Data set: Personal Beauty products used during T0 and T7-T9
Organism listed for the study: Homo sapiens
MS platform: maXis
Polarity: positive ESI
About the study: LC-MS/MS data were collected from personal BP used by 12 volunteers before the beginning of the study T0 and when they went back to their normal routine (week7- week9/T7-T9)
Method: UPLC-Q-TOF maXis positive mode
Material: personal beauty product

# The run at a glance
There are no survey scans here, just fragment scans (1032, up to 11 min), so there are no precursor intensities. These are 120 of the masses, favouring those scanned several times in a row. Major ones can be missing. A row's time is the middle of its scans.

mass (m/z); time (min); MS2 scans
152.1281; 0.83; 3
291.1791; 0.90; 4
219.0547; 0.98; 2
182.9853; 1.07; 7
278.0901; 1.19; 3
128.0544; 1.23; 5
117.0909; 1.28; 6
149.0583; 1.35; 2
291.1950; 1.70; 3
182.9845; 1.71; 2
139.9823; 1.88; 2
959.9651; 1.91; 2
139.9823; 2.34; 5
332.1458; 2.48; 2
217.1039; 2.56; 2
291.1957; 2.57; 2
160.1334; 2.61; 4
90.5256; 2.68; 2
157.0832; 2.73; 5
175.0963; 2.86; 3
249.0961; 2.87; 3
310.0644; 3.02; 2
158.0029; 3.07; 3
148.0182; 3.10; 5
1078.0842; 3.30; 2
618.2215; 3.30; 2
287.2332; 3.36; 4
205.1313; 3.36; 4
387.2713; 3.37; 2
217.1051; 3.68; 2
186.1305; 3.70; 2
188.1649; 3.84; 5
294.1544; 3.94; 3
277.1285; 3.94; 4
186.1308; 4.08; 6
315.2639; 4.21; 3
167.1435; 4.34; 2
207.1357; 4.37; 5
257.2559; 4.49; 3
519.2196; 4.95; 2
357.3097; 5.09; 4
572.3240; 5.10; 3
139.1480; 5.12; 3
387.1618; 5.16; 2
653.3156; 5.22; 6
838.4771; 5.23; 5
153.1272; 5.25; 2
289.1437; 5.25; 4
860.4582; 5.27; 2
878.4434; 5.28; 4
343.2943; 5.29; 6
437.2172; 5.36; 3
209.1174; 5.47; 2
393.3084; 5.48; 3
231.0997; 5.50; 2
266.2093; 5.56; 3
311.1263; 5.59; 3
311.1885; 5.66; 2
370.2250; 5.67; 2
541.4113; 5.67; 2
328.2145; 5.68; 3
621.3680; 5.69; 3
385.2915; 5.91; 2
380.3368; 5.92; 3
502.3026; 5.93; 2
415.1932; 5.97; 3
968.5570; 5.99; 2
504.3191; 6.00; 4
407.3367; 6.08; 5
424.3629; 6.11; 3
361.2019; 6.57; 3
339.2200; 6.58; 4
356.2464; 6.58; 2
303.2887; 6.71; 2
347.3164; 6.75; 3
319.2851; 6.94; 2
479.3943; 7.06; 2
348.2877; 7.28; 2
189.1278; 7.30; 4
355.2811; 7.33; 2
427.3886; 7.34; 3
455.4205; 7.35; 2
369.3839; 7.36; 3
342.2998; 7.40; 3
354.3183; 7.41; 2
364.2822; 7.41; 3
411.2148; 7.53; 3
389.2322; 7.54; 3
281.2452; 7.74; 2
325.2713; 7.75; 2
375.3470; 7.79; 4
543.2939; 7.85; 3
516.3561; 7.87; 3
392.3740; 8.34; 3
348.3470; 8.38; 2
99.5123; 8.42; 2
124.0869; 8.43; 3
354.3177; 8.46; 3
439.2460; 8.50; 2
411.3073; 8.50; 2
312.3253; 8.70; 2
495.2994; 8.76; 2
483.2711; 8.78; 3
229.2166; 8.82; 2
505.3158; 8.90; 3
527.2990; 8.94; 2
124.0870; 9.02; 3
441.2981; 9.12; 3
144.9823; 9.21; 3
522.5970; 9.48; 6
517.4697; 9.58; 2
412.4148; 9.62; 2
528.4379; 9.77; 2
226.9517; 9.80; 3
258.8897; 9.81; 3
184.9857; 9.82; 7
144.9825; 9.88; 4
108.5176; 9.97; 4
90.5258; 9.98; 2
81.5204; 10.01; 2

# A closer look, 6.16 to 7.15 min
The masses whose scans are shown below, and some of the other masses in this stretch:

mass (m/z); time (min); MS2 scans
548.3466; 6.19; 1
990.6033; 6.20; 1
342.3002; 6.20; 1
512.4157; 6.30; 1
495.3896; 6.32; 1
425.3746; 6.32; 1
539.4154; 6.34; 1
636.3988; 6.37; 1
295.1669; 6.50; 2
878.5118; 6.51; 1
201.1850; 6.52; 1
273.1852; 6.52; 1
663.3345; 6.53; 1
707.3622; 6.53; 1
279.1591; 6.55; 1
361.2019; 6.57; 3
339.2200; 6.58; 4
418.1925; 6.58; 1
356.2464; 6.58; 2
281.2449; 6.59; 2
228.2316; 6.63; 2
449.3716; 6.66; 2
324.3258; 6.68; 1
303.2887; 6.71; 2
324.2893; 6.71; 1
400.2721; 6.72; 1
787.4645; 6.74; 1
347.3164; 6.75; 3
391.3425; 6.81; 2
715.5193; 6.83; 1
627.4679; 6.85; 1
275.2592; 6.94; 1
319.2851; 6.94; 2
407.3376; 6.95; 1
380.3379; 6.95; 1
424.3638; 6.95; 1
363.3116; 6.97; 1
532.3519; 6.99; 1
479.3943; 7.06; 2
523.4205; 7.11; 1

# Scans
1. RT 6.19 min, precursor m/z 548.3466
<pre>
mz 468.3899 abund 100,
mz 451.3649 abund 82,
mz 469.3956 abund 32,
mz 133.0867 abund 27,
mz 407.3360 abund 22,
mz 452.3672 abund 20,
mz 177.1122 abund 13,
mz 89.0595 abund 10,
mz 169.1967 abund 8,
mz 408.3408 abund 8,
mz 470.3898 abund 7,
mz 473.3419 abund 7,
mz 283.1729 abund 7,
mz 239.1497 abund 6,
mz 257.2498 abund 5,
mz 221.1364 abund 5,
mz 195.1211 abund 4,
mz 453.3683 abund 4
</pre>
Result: Best ion formula, uncertain: C24H54NO10S+.

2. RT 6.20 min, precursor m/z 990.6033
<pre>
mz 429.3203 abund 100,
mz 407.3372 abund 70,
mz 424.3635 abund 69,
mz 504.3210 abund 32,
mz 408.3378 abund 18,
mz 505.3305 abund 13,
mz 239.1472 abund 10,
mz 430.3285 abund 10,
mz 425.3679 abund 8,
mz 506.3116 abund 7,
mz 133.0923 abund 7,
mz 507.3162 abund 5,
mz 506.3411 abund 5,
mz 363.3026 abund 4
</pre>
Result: Best ion formula, uncertain: C44H96NO18S2+. This ion alone may not settle the call.
Annotated peaks:
363.3026: C27H39+
424.3635: C26H50NOS+

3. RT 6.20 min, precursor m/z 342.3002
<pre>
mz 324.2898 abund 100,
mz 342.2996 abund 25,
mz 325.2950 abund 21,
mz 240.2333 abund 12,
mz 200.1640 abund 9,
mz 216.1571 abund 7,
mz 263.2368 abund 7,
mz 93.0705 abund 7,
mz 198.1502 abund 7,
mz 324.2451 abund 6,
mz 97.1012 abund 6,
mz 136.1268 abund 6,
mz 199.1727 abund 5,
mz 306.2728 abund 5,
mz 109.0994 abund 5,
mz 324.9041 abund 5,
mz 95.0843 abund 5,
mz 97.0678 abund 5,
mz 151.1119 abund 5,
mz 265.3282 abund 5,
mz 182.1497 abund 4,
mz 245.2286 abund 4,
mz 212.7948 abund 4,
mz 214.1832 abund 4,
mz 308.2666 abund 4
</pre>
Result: Likely the lipid NAE 18:1;O (C20H39NO3, [M+H]+).
Annotated peaks:
93.0705: C7H9+
95.0843: C7H11+
97.1012: C7H13+
151.1119: C10H15O+
198.1502: C11H20NO2+ (loss of C9H20O)
200.1640: C11H22NO2+ (loss of C9H18O)
240.2333: C15H30NO+ (loss of C5H10O2)
263.2368: C18H31O+
324.2898: C20H38NO2+ (loss of H2O)
342.2996: C20H40NO3+ (precursor)

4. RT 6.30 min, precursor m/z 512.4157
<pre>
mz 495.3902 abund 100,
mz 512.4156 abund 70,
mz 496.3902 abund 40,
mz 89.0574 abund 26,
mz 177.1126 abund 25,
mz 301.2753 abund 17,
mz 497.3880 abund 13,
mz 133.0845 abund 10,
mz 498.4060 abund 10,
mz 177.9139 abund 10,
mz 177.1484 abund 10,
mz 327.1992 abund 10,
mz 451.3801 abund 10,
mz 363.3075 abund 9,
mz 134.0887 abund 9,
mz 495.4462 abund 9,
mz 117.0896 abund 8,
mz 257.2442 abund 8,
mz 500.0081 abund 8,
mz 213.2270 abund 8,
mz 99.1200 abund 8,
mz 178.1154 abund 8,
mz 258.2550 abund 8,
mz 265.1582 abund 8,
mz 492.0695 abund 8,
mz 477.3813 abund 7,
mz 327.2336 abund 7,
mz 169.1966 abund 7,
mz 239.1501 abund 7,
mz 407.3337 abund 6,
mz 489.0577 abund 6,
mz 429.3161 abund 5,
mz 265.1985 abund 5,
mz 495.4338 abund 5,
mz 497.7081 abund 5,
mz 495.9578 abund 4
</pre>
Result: Tentatively Dodecylheptaglycol, CCCCCCCCCCCCOCCOCCOCCOCCOCCOCCOCCO or a related isomer (C26H54O8, [M+NH4]+). This scan alone may not settle the call.
Annotated peaks:
117.0896: C6H13O2+
133.0845: C6H13O3+
177.1126: C8H17O4+
177.1484: C9H21O3+
239.1501: C10H23O6+
265.1985: C13H29O5+
327.1992: C14H31O8+ (loss of C12H27N)
363.3075: C20H43O5+ (loss of C6H15NO3)
407.3337: C22H47O6+ (loss of C4H11NO2)
477.3813: C26H53O7+ (loss of H2O + NH3)
495.3902: C26H55O8+ (loss of NH3)
512.4156: C26H58NO8+ (precursor)

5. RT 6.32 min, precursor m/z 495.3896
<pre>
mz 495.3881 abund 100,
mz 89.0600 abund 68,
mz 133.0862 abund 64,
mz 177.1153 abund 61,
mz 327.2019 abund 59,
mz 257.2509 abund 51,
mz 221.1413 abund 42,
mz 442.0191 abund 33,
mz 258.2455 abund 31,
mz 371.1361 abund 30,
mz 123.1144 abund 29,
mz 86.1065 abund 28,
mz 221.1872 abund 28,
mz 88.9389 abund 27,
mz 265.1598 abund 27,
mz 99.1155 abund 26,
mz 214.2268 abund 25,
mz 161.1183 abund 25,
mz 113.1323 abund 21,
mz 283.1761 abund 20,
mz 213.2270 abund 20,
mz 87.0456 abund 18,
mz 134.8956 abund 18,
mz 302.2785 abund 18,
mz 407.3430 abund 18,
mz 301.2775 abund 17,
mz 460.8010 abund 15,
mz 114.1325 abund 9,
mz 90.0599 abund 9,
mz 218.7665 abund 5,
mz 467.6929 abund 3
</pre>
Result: Comes out with scan 4, and together they fit one molecule, C26H54O8, as [M+NH4]+ there and [M+H]+ here. The ion is then C26H55O8+.

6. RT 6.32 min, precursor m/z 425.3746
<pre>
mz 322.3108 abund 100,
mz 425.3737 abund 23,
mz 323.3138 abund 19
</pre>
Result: Tentatively CCCCCCCCC=CCCCCCCCC(=O)NCCC[N+](C)(C)CC(=O)[O-] or a related isomer (C25H48N2O3, [M+H]+).
Annotated peaks:
322.3108: C21H40NO+ (loss of C4H9NO2)
425.3737: C25H49N2O3+ (precursor)

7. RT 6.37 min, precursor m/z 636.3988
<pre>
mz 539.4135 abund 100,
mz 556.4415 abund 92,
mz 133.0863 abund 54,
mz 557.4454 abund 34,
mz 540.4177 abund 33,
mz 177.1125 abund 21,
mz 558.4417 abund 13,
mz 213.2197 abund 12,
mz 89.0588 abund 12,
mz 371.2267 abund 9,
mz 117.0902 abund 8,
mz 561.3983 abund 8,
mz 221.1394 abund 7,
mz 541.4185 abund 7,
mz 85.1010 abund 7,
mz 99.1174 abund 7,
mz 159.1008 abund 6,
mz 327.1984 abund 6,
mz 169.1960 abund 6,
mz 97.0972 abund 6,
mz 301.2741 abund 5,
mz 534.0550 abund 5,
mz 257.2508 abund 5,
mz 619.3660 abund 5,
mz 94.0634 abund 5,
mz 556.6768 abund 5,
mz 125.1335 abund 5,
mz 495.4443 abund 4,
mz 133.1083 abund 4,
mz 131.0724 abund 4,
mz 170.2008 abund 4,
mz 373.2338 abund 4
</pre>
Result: C28H62NO12S+; most likely C28H58O12S as [M+NH4]+. No structure assigned.
Possible structures for C28H58O12S [M+NH4]+ (probability):
CCCCCCCCCCCCOCCOCCOCCOCCOCCOCCOCCOCCOS(=O)(=O)O 52%
not listed 48%
Annotated peaks:
85.1010: C6H13+
89.0588: C4H9O2+
99.1174: C7H15+
117.0902: C6H13O2+
125.1335: C9H17+
133.0863: C6H13O3+
159.1008: C8H15O3+
169.1960: C12H25+
177.1125: C8H17O4+
213.2197: C14H29O+
221.1394: C10H21O5+
301.2741: C18H37O3+
371.2267: C16H35O9+
539.4135: C28H59O9+ (loss of H3NO3S)

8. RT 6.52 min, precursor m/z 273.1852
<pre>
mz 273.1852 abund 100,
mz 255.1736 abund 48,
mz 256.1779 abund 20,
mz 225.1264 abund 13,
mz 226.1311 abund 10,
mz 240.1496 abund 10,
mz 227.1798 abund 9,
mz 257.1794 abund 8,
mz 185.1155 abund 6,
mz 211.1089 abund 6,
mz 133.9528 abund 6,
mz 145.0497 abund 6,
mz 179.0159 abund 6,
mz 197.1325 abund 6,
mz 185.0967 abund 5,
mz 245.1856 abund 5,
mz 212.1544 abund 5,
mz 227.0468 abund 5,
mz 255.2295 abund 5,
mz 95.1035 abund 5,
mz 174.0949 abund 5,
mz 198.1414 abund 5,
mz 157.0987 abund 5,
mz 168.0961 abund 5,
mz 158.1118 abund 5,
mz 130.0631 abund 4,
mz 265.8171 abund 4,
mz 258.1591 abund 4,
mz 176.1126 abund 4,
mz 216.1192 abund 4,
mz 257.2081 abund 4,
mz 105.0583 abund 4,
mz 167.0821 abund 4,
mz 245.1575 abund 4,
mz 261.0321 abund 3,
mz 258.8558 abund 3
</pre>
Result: [M+H]+ of C18H24O2, probably Galaxolidone, CC1COC(=O)c2cc3c(cc21)C(C)(C)C(C)C3(C)C.
Possible structures for C18H24O2 [M+H]+ (probability):
Galaxolidone, CC1COC(=O)c2cc3c(cc21)C(C)(C)C(C)C3(C)C 83%
not listed 17%
Annotated peaks:
185.0967: C13H13O+ (loss of C5H12O)
197.1325: C15H17+ (loss of C3H8O2)
225.1264: C16H17O+
227.1798: C17H23+ (loss of CH2O2)
255.1736: C18H23O+ (loss of H2O)
273.1852: C18H25O2+ (precursor)

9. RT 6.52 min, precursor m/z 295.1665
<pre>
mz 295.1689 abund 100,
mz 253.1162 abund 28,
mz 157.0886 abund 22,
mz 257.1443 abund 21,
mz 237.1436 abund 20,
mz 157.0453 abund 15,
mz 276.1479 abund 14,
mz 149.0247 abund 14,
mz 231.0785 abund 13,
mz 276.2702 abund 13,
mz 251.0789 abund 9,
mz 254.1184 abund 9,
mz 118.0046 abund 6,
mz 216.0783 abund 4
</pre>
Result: Appears at about the same time as scan 8, and the two masses fit one molecule, C18H24O2, as [M+H]+ there and [M+Na]+ here. That would make the ion C18H24NaO2+.

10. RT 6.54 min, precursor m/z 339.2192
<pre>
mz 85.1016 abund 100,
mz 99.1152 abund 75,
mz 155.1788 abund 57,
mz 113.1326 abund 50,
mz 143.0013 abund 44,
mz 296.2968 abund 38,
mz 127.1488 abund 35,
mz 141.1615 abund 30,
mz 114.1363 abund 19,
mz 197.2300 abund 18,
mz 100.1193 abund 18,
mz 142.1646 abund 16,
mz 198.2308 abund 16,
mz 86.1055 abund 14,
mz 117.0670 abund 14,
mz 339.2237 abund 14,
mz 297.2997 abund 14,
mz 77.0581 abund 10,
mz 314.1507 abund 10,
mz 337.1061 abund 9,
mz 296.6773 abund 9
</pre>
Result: Small ions: 155.1788 C11H23+, 127.1488 C9H19+, 113.1326 C8H17+, 85.1016 C6H13+. No confident formula. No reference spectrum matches.

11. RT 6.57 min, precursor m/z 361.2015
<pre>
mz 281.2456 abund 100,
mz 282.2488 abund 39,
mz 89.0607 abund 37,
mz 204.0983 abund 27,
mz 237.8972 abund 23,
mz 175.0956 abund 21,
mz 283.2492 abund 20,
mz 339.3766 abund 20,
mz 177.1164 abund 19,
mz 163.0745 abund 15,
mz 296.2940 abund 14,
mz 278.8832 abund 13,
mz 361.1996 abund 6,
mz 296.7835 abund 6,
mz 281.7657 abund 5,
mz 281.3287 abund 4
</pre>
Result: Mass differences fit SO3 to 281.2456. Small ions: 89.0607 C4H9O2+. No confident formula. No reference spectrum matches.

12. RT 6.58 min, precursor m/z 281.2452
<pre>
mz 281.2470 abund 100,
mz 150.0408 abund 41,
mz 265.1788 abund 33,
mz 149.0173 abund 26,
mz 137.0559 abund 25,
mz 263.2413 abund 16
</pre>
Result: Best ion formula, uncertain: C18H33O2+. This scan alone may not settle the call. Some main peaks are unassigned, so the spectrum may be mixed.

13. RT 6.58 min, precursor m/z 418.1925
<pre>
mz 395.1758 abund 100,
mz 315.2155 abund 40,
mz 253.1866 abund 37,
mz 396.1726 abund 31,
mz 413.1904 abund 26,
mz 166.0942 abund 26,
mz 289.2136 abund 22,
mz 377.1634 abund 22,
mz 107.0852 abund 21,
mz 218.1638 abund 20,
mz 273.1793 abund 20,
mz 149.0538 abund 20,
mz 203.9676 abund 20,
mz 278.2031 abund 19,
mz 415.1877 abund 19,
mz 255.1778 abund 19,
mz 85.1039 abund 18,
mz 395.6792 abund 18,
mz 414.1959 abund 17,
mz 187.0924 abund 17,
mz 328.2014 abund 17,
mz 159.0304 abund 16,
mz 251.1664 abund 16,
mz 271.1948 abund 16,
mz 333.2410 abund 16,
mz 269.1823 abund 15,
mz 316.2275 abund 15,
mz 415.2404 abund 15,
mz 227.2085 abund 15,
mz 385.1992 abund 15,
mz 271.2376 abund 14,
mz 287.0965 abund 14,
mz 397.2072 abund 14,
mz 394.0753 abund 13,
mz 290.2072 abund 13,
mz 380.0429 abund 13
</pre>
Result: Small ions: 107.0852 C8H11+. No confident formula. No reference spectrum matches.

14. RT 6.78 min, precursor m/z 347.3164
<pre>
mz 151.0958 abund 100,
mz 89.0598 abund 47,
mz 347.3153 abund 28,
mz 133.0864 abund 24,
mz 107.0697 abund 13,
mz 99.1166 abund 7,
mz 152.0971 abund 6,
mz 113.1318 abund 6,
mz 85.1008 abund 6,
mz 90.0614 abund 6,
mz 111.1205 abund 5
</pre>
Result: Ion formula C20H43O4+; adduct and structure open. Class: Organooxygen compounds.
Annotated peaks:
85.1008: C6H13+
99.1166: C7H15+
107.0697: C4H11O3+
113.1318: C8H17+
151.0958: C6H15O4+ (loss of C14H28)
347.3153: C20H43O4+ (precursor)

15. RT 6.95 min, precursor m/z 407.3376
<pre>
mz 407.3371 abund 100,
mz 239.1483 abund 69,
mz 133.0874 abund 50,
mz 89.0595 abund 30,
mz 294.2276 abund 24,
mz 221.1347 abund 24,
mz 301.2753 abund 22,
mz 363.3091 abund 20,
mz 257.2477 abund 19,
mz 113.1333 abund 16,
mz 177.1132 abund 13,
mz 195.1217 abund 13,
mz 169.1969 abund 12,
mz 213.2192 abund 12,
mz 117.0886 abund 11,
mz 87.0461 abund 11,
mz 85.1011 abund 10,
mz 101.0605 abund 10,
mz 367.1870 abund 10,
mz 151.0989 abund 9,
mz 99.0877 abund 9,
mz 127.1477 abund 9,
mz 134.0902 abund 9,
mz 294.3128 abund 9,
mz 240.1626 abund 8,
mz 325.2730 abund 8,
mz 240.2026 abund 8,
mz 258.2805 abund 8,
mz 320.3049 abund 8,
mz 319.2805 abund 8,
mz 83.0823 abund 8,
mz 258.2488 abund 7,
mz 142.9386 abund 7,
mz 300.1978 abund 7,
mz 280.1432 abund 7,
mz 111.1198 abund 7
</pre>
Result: [M+H]+ of C22H46O6; probably Laureth-5, CCCCCCCCCCCCOCCOCCOCCOCCOCCO or a near isomer.

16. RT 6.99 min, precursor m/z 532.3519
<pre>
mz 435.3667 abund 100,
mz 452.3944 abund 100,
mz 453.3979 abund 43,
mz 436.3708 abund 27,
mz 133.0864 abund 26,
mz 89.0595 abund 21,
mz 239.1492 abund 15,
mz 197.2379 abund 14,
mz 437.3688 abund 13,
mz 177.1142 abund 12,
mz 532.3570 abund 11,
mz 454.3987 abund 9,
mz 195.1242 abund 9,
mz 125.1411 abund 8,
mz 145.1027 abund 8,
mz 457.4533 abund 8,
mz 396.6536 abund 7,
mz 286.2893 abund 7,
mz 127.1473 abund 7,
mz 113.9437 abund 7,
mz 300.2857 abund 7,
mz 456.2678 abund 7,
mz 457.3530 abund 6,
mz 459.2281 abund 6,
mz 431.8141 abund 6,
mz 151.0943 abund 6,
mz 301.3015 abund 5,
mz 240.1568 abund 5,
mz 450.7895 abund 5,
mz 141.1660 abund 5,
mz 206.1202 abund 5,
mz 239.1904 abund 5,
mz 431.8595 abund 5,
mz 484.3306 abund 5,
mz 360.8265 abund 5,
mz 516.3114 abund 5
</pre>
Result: C24H54NO9S+; most likely C24H50O9S as [M+NH4]+. No structure assigned.

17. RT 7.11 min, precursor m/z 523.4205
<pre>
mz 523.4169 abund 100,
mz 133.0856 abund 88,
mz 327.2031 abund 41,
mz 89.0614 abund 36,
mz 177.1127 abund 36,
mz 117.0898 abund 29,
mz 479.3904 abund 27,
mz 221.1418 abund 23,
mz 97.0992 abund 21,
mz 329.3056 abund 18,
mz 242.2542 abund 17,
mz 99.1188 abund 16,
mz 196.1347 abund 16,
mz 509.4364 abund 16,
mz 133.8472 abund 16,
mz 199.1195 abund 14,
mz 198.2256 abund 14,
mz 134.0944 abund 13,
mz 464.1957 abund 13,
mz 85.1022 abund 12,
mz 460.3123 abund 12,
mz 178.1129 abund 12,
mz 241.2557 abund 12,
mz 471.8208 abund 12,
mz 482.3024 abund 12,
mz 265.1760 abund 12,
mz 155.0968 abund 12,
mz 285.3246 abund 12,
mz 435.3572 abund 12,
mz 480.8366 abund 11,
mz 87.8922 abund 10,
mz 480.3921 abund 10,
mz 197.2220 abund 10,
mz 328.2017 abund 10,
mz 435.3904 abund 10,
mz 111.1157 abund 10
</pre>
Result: Best ion formula, uncertain: C28H59O8+.

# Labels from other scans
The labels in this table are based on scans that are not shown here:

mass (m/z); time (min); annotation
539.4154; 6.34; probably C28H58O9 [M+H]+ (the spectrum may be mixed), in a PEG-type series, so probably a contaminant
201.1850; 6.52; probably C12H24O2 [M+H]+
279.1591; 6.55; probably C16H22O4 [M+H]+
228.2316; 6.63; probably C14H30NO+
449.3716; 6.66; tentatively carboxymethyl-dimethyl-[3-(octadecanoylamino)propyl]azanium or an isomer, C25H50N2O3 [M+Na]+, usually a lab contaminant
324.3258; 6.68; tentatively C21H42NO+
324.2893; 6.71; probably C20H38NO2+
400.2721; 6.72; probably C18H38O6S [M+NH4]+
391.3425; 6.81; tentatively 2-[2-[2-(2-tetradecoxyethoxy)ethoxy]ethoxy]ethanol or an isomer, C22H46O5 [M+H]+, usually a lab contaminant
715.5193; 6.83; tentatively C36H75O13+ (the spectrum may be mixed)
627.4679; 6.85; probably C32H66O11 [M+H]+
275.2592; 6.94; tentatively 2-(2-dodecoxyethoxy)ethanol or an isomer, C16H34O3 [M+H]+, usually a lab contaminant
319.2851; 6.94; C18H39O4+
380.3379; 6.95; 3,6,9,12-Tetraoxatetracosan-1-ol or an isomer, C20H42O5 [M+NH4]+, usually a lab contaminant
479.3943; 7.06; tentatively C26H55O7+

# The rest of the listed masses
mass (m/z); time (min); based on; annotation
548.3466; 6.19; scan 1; tentatively C24H54NO10S+, in a PEG-type series, so probably a contaminant
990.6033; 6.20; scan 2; tentatively C44H96NO18S2+
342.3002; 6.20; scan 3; likely NAE 18:1;O, C20H39NO3 [M+H]+
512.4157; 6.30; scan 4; tentatively Dodecylheptaglycol or an isomer, C26H54O8 [M+NH4]+, usually a lab contaminant
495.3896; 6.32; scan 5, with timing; probably [M+H]+ of the molecule that gives 512.4157 (tentatively Dodecylheptaglycol or an isomer), usually a lab contaminant
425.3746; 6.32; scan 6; tentatively CCCCCCCCC=CCCCCCCCC(=O)NCCC[N+](C)(C)CC(=O)[O-] or an isomer, C25H48N2O3 [M+H]+, usually a lab contaminant
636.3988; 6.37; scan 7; probably C28H58O12S [M+NH4]+
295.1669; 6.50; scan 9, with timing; probably [M+Na]+ of the molecule that gives 273.1852 (likely Galaxolidone), usually a lab contaminant
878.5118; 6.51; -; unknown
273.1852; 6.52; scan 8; likely Galaxolidone, C18H24O2 [M+H]+, usually a lab contaminant
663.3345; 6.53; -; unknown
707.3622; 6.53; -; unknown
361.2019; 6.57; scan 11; unknown
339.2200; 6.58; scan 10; unknown
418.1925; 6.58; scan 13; unknown
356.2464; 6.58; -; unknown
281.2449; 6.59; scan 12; tentatively C18H33O2+ (the spectrum may be mixed)
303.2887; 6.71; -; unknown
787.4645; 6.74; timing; probably [2M+Na]+ of the molecule that gives 400.2721 (C18H38O6S)
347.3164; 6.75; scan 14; C20H43O4+
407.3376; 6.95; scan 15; likely Laureth-5 or an isomer, C22H46O6 [M+H]+, usually a lab contaminant
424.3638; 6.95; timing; probably [M+NH4]+ of the molecule that gives 407.3376 (likely Laureth-5 or an isomer), usually a lab contaminant
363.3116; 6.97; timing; probably [M+H]+ of the molecule that gives 380.3379 (3,6,9,12-Tetraoxatetracosan-1-ol or an isomer), usually a lab contaminant
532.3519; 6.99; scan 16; probably C24H50O9S [M+NH4]+
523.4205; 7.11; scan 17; tentatively C28H59O8+

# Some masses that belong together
- At 6.30 min, 2 masses probably come from one molecule, tentatively Dodecylheptaglycol or an isomer (C26H54O8), usually a lab contaminant: 512.4157 [M+NH4]+ and 495.3896 [M+H]+.
- At 6.52 min, 2 masses probably come from one molecule, likely Galaxolidone (C18H24O2), usually a lab contaminant: 273.1852 [M+H]+ and 295.1669 [M+Na]+.
- At 6.72 min, 2 masses probably come from one molecule, C18H38O6S: 400.2721 [M+NH4]+ and 787.4645 [2M+Na]+.
- At 6.95 min, 2 masses probably come from one molecule, likely Laureth-5 or an isomer (C22H46O6), usually a lab contaminant: 407.3376 [M+H]+ and 424.3638 [M+NH4]+.
- At 6.95 min, 2 masses probably come from one molecule, 3,6,9,12-Tetraoxatetracosan-1-ol or an isomer (C20H42O5), usually a lab contaminant: 380.3379 [M+NH4]+ and 363.3116 [M+H]+.